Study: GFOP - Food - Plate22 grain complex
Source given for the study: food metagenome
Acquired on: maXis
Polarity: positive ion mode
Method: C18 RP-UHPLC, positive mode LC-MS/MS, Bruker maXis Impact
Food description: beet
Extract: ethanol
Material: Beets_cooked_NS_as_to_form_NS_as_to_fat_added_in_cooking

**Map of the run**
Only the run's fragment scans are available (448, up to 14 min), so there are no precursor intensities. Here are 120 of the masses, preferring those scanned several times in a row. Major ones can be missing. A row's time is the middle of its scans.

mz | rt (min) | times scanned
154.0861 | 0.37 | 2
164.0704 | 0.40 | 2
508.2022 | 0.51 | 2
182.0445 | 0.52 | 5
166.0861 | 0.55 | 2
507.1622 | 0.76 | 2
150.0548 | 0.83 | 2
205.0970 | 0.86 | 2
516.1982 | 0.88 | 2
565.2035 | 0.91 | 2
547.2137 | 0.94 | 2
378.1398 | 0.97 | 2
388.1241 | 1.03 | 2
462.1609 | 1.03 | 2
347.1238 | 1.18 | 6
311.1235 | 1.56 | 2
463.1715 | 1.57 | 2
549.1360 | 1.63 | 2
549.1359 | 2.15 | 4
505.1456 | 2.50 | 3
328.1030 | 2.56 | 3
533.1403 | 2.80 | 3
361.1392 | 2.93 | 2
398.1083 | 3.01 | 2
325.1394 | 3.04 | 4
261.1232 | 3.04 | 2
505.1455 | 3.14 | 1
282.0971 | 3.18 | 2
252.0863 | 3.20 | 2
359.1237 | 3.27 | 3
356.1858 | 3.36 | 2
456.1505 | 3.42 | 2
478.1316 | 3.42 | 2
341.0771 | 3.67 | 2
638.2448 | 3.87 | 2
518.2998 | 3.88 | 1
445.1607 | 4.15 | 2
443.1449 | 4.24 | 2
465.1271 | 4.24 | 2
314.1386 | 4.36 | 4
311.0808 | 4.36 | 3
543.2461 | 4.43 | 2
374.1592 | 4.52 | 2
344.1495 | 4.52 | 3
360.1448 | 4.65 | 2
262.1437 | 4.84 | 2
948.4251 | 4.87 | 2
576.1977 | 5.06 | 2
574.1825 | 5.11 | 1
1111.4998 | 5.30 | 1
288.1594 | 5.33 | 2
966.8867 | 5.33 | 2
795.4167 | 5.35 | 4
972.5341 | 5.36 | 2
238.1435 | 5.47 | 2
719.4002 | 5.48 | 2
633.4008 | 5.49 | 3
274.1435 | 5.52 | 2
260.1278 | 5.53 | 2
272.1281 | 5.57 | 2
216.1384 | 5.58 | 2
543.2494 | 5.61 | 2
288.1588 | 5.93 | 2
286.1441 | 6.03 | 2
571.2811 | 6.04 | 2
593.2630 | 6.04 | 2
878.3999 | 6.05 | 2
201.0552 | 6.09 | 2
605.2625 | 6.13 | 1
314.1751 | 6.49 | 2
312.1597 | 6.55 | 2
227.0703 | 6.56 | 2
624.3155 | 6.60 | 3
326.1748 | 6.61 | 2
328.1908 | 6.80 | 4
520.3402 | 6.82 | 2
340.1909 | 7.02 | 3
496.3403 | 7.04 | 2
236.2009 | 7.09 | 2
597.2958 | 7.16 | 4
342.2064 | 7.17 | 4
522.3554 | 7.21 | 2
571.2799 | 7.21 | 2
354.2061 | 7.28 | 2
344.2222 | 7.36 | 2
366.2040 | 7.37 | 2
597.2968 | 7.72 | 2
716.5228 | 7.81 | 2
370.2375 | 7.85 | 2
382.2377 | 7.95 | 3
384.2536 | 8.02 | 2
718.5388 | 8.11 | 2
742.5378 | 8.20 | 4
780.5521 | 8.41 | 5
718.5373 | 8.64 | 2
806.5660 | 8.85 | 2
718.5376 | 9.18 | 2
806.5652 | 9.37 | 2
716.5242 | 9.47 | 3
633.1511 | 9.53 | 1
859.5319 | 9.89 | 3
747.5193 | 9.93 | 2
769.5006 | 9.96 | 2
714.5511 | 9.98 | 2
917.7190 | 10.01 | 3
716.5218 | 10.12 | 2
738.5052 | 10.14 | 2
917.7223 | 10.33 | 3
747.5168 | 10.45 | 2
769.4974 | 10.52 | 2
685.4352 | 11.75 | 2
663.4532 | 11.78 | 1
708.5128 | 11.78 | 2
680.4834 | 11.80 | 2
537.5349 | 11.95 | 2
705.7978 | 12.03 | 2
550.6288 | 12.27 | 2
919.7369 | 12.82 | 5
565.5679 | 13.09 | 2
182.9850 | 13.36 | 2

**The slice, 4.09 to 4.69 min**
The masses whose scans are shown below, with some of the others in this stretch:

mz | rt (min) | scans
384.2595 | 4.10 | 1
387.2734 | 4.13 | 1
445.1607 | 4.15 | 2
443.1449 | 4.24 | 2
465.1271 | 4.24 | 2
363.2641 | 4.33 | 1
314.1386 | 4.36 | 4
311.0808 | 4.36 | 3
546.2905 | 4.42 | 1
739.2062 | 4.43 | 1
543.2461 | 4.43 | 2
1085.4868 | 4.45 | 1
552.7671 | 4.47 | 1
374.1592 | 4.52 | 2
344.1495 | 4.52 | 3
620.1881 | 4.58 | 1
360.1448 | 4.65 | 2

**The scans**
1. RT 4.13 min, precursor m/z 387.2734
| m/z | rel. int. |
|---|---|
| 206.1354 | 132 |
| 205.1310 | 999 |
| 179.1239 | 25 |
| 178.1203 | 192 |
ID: Composition C20H36N4NaO2+; not identified further.
Assigned peaks:
  178.1203 = C9H17NNaO+
  205.1310 = C10H18N2NaO+

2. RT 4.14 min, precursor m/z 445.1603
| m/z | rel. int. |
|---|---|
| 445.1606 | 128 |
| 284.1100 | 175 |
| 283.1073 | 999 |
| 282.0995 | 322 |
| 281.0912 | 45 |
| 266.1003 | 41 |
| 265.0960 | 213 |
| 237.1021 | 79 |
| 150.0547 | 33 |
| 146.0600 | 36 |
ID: Ion C22H25N2O8+, likely [M+H]+ of C22H24N2O8; structure open.
Assigned peaks:
  237.1021 = C15H13N2O+
  265.0960 = C16H13N2O2+
  281.0912 = C16H13N2O3+
  282.0995 = C16H14N2O3+•
  283.1073 = C16H15N2O3+
  445.1606 = C22H25N2O8+ (precursor)

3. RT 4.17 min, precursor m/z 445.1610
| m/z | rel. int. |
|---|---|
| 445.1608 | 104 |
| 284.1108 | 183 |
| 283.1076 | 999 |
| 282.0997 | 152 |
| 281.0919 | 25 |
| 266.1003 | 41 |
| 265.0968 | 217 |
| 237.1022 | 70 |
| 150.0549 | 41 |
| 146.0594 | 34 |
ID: Ion C22H25N2O8+, likely [M+H]+ of C22H24N2O8; structure open.
Assigned peaks:
  150.0549 = C8H8NO2+
  237.1022 = C15H13N2O+
  265.0968 = C16H13N2O2+
  282.0997 = C16H14N2O3+•
  283.1076 = C16H15N2O3+
  445.1608 = C22H25N2O8+ (precursor)

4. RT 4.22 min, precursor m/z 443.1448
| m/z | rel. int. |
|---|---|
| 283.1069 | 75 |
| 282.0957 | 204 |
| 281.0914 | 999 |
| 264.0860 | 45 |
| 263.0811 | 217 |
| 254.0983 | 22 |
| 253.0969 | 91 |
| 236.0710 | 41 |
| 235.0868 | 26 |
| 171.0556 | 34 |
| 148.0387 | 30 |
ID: Ion C22H23N2O8+, likely [M+H]+ of C22H22N2O8; structure open.
Assigned peaks:
  236.0710 = C15H10NO2+
  253.0969 = C15H13N2O2+
  263.0811 = C16H11N2O2+
  281.0914 = C16H13N2O3+
  283.1069 = C16H15N2O3+

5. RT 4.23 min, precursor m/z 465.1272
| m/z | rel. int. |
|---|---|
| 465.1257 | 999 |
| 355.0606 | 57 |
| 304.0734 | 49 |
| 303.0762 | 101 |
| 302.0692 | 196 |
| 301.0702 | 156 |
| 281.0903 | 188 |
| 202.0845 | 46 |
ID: Elutes with scan 4, and the two masses fit one molecule, C22H22N2O8, as [M+H]+ there and [M+Na]+ here. That would make the ion C22H22N2NaO8+.
Assigned peaks:
  202.0845 = C10H13NNaO2+
  281.0903 = C14H14N2NaO3+
  301.0702 = C16H13O6+
  303.0762 = C18H11N2O3+
  465.1257 = C22H22N2NaO8+ (precursor)

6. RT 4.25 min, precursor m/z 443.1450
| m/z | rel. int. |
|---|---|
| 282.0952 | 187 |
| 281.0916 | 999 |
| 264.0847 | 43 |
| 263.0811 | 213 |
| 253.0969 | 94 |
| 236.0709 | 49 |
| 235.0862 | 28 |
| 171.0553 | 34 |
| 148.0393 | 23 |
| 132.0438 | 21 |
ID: Ion C22H23N2O8+, likely [M+H]+ of C22H22N2O8; structure open.
Assigned peaks:
  236.0709 = C15H10NO2+
  253.0969 = C15H13N2O2+
  263.0811 = C16H11N2O2+
  281.0916 = C16H13N2O3+

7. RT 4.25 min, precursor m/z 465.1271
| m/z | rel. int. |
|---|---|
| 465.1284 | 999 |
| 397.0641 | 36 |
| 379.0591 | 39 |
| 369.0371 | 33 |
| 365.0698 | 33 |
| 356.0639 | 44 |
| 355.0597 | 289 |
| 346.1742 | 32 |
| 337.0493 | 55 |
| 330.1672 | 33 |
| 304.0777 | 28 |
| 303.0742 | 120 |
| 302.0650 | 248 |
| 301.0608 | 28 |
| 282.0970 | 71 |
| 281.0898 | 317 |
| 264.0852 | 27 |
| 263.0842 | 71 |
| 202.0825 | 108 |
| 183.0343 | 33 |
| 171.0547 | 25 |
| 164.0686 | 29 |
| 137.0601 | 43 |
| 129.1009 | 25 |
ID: Elutes with scan 4, and the two masses fit one molecule, C22H22N2O8, as [M+H]+ there and [M+Na]+ here. The ion is then C22H22N2NaO8+.
Assigned peaks:
  137.0601 = C8H9O2+
  164.0686 = C7H11NNaO2+
  171.0547 = C10H7N2O+
  281.0898 = C14H14N2NaO3+
  282.0970 = C13H16NO6+
  302.0650 = C15H12NO6+
  303.0742 = C16H12N2NaO3+
  397.0641 = C17H14N2NaO8+
  465.1284 = C22H22N2NaO8+ (precursor)

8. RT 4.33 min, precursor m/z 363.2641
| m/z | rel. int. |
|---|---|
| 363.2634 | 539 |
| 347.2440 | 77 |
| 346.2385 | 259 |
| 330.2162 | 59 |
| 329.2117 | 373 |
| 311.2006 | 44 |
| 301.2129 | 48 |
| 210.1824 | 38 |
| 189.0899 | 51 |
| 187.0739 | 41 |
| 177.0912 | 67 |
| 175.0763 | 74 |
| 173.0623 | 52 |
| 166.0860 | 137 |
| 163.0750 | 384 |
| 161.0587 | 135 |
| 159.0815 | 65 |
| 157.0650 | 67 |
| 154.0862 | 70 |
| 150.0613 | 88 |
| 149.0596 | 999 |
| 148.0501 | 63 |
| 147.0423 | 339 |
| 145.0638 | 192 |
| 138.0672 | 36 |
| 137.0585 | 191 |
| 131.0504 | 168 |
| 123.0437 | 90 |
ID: Composition C21H35N2O3+; not identified further.
Assigned peaks:
  123.0437 = C7H7O2+
  137.0585 = C8H9O2+
  145.0638 = C10H9O+
  149.0596 = C9H9O2+
  154.0862 = C8H12NO2+
  157.0650 = C11H9O+
  161.0587 = C10H9O2+
  163.0750 = C10H11O2+
  166.0860 = C9H12NO2+
  177.0912 = C11H13O2+
  189.0899 = C12H13O2+
  346.2385 = C21H32NO3+
  363.2634 = C21H35N2O3+ (precursor)

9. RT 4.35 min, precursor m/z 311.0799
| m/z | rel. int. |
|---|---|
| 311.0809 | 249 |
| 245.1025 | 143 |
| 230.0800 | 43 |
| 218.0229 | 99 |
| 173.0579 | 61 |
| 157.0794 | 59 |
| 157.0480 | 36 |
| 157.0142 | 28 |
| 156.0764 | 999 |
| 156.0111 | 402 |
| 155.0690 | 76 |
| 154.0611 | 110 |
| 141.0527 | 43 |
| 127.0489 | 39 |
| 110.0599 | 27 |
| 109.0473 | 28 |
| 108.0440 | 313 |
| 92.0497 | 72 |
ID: Likely Sulfadimethoxine, COc1cc(NS(=O)(=O)c2ccc(N)cc2)nc(OC)n1 (C12H14N4O4S, [M+H]+).
Assigned peaks:
  92.0497 = C6H6N+ (piece *c1ccc(N)cc1)
  108.0440 = C6H6NO+
  154.0611 = C6H8N3O2+ (piece *Nc1cc(OC)nc(OC)n1)
  156.0111 = C6H6NO2S+ (piece *S(=O)(=O)c1ccc(N)cc1)
  156.0764 = C6H10N3O2+ (piece *Nc1cc(OC)nc(OC)n1)
  218.0229 = C6H8N3O4S+ (piece *S(=O)(=O)Nc1cc(OC)nc(OC)n1)
  245.1025 = C12H13N4O2+
  311.0809 = C12H15N4O4S+ (precursor)
Structure candidates for C12H14N4O4S [M+H]+, most likely first:
  Sulfadimethoxine, COc1cc(NS(=O)(=O)c2ccc(N)cc2)nc(OC)n1, p=0.79
  sulphamoprine, COc1cc(OC)nc(NS(=O)(=O)c2ccc(N)cc2)n1, p=0.09
  Sulfadoxine, COc1ncnc(NS(=O)(=O)c2ccc(N)cc2)c1OC, p=0.05
  other, p=0.07

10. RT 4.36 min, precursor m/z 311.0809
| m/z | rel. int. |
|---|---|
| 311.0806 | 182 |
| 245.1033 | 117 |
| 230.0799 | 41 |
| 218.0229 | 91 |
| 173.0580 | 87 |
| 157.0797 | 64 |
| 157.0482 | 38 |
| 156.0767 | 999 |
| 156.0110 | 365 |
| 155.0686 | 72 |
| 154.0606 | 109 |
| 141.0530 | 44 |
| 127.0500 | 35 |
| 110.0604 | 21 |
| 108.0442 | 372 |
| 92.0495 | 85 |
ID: Likely Sulfadimethoxine, COc1cc(NS(=O)(=O)c2ccc(N)cc2)nc(OC)n1 (C12H14N4O4S, [M+H]+).
Assigned peaks:
  92.0495 = C6H6N+ (piece *c1ccc(N)cc1)
  108.0442 = C6H6NO+
  154.0606 = C6H8N3O2+ (piece *Nc1cc(OC)nc(OC)n1)
  156.0110 = C6H6NO2S+ (piece *S(=O)(=O)c1ccc(N)cc1)
  156.0767 = C6H10N3O2+ (piece *Nc1cc(OC)nc(OC)n1)
  218.0229 = C6H8N3O4S+ (piece *S(=O)(=O)Nc1cc(OC)nc(OC)n1)
  245.1033 = C12H13N4O2+
  311.0806 = C12H15N4O4S+ (precursor)
Structure candidates for C12H14N4O4S [M+H]+, most likely first:
  Sulfadimethoxine, COc1cc(NS(=O)(=O)c2ccc(N)cc2)nc(OC)n1, p=0.79
  sulphamoprine, COc1cc(OC)nc(NS(=O)(=O)c2ccc(N)cc2)n1, p=0.09
  Sulfadoxine, COc1ncnc(NS(=O)(=O)c2ccc(N)cc2)c1OC, p=0.05
  other, p=0.07

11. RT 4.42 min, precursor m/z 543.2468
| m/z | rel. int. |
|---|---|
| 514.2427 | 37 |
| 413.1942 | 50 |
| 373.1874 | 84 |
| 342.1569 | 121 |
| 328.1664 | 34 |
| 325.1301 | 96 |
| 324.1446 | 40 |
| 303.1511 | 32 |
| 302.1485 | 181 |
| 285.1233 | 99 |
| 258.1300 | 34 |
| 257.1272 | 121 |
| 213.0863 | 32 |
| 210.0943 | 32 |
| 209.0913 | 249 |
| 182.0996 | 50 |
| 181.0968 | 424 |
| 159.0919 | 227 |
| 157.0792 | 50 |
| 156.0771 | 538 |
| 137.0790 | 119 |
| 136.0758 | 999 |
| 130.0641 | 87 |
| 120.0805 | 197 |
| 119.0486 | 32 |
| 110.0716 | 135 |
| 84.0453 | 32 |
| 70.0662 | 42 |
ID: By mass alone: 159.0919 C10H11N2+, 136.0758 C8H10NO+, 120.0805 C8H10N+.

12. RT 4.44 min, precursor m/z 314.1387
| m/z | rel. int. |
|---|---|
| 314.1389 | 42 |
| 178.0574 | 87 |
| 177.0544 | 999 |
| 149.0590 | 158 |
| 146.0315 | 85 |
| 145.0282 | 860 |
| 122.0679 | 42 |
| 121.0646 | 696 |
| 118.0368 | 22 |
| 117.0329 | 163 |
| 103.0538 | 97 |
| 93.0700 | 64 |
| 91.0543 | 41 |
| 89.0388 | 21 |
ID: [M+H]+ of feruloyltyramine (C18H19NO4); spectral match. COc1cc(C=CC(=O)NCCc2ccc(O)cc2)ccc1O.
Assigned peaks:
  89.0388 = C7H5+
  91.0543 = C7H7+ benzyl/tropylium
  93.0700 = C7H9+
  103.0538 = C8H7+
  117.0329 = C8H5O+
  121.0646 = C8H9O+ (piece *CCc1ccc(O)cc1)
  145.0282 = C9H5O2+
  149.0590 = C9H9O2+ (piece *C=Cc1ccc(O)c(OC)c1)
  177.0544 = C10H9O3+ feruloyl acylium
  314.1389 = C18H20NO4+ (precursor)

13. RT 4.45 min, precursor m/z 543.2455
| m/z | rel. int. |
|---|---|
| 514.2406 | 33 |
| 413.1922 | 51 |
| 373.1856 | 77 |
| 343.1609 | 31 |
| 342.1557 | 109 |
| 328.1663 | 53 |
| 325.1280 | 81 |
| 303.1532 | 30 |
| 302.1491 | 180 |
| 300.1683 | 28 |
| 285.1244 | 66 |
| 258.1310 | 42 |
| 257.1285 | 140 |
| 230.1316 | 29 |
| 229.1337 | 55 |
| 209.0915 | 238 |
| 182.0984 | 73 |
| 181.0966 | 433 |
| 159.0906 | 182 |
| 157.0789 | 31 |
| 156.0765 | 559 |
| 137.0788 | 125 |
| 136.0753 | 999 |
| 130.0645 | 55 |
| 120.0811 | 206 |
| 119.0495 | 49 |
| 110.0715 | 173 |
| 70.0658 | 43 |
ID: By mass alone: 156.0765 C6H10N3O2+, 136.0753 C8H10NO+, 130.0645 C9H8N+, 120.0811 C8H10N+.

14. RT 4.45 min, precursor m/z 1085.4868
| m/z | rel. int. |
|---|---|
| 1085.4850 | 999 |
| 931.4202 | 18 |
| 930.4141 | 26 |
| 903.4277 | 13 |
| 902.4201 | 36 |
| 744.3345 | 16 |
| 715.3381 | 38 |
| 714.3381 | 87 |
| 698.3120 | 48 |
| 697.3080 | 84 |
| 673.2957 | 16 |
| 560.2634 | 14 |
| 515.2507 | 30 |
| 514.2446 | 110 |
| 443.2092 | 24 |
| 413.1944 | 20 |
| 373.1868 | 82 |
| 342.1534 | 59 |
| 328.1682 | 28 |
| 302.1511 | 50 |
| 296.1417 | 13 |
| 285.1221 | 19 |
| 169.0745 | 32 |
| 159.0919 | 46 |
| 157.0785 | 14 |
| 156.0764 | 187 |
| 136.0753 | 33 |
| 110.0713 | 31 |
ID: By mass alone: 159.0919 C10H11N2+, 156.0764 C6H10N3O2+, 136.0753 C8H10NO+, 110.0713 C5H8N3+.

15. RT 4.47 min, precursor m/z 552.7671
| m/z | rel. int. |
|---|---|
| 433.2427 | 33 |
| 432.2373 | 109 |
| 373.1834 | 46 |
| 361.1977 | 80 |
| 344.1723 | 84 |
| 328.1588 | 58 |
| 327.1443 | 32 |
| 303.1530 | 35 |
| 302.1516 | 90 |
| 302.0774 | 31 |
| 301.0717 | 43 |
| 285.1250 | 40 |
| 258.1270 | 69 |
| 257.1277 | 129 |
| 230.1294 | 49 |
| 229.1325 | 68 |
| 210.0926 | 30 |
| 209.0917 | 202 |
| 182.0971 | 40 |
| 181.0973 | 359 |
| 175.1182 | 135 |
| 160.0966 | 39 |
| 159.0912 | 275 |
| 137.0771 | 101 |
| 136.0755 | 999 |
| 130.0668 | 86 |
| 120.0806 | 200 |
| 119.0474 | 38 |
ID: By mass alone: 159.0912 C10H11N2+, 136.0755 C8H10NO+, 120.0806 C8H10N+.

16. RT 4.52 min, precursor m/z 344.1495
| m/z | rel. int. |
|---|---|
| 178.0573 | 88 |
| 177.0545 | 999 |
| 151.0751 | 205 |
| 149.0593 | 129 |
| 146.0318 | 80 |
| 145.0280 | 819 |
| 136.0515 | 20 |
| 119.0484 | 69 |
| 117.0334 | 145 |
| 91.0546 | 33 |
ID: [M+H]+ of n-feruloyl-3-methoxytyramine (C19H21NO5); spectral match. COc1cc(C=CC(O)=NCCc2ccc(O)c(OC)c2)ccc1O.
Assigned peaks:
  117.0334 = C8H5O+
  119.0484 = C8H7O+
  145.0280 = C9H5O2+
  149.0593 = C9H9O2+
  151.0751 = C9H11O2+
  177.0545 = C10H9O3+

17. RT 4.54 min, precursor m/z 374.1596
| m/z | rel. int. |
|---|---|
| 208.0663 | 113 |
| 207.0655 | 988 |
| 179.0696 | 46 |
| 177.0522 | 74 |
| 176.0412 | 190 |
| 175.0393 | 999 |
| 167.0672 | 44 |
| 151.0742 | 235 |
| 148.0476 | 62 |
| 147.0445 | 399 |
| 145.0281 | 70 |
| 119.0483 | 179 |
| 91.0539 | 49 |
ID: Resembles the [M+H]+ spectrum of n-feruloyl-3-methoxytyramine (COc1cc(C=CC(O)=NCCc2ccc(O)c(OC)c2)ccc1O, m/z 344.1492); the precursor differs by +CH2O. 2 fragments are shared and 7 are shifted. So [M+H]+ of C20H23NO6. The link is tentative.
Assigned peaks:
  119.0483 = C8H7O+
  145.0281 = C9H5O2+
  147.0445 = C9H7O2+
  151.0742 = C9H11O2+
  175.0393 = C10H7O3+
  179.0696 = C10H11O3+
  207.0655 = C11H11O4+

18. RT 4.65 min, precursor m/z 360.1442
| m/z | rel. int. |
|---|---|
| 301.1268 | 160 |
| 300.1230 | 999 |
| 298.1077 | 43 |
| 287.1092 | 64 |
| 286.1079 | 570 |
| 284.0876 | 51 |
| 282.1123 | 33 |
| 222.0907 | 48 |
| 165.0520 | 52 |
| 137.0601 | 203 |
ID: Best ion formula, uncertain: C19H22NO6+.
Assigned peaks:
  137.0601 = C8H9O2+
  222.0907 = C15H12NO+
  286.1079 = C16H16NO4+
  298.1077 = C17H16NO4+
  300.1230 = C17H18NO4+

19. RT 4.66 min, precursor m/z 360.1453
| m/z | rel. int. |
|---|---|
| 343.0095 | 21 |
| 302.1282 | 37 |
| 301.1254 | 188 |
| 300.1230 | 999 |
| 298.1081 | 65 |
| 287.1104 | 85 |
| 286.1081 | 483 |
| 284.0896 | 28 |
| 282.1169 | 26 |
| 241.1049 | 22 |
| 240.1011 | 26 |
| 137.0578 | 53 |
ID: Best ion formula, uncertain: C19H22NO6+.
Assigned peaks:
  286.1081 = C16H16NO4+
  298.1081 = C17H16NO4+
  300.1230 = C17H18NO4+

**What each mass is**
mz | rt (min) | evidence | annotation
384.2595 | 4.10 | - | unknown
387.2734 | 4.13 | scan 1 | C20H36N4NaO2+
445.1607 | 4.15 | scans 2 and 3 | probably C22H24N2O8 [M+H]+
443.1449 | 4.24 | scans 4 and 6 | probably C22H22N2O8 [M+H]+
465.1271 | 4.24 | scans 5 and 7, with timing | probably [M+Na]+ of the molecule that gives 443.1449 (C22H22N2O8)
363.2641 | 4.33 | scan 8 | C21H35N2O3+
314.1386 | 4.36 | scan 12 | putatively feruloyltyramine, C18H19NO4 [M+H]+
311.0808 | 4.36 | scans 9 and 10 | likely Sulfadimethoxine, C12H14N4O4S [M+H]+, often an added standard
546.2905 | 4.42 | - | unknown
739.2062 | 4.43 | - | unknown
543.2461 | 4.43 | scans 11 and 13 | unknown
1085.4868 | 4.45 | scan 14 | unknown
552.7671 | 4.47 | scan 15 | unknown
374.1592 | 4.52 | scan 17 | probably C20H23NO6 [M+H]+
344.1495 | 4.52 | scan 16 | putatively n-feruloyl-3-methoxytyramine, C19H21NO5 [M+H]+
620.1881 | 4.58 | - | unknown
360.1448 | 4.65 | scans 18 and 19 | tentatively C19H22NO6+

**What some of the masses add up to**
- At 4.24 min, 2 masses probably come from one molecule, C22H22N2O8: 443.1449 [M+H]+ and 465.1271 [M+Na]+.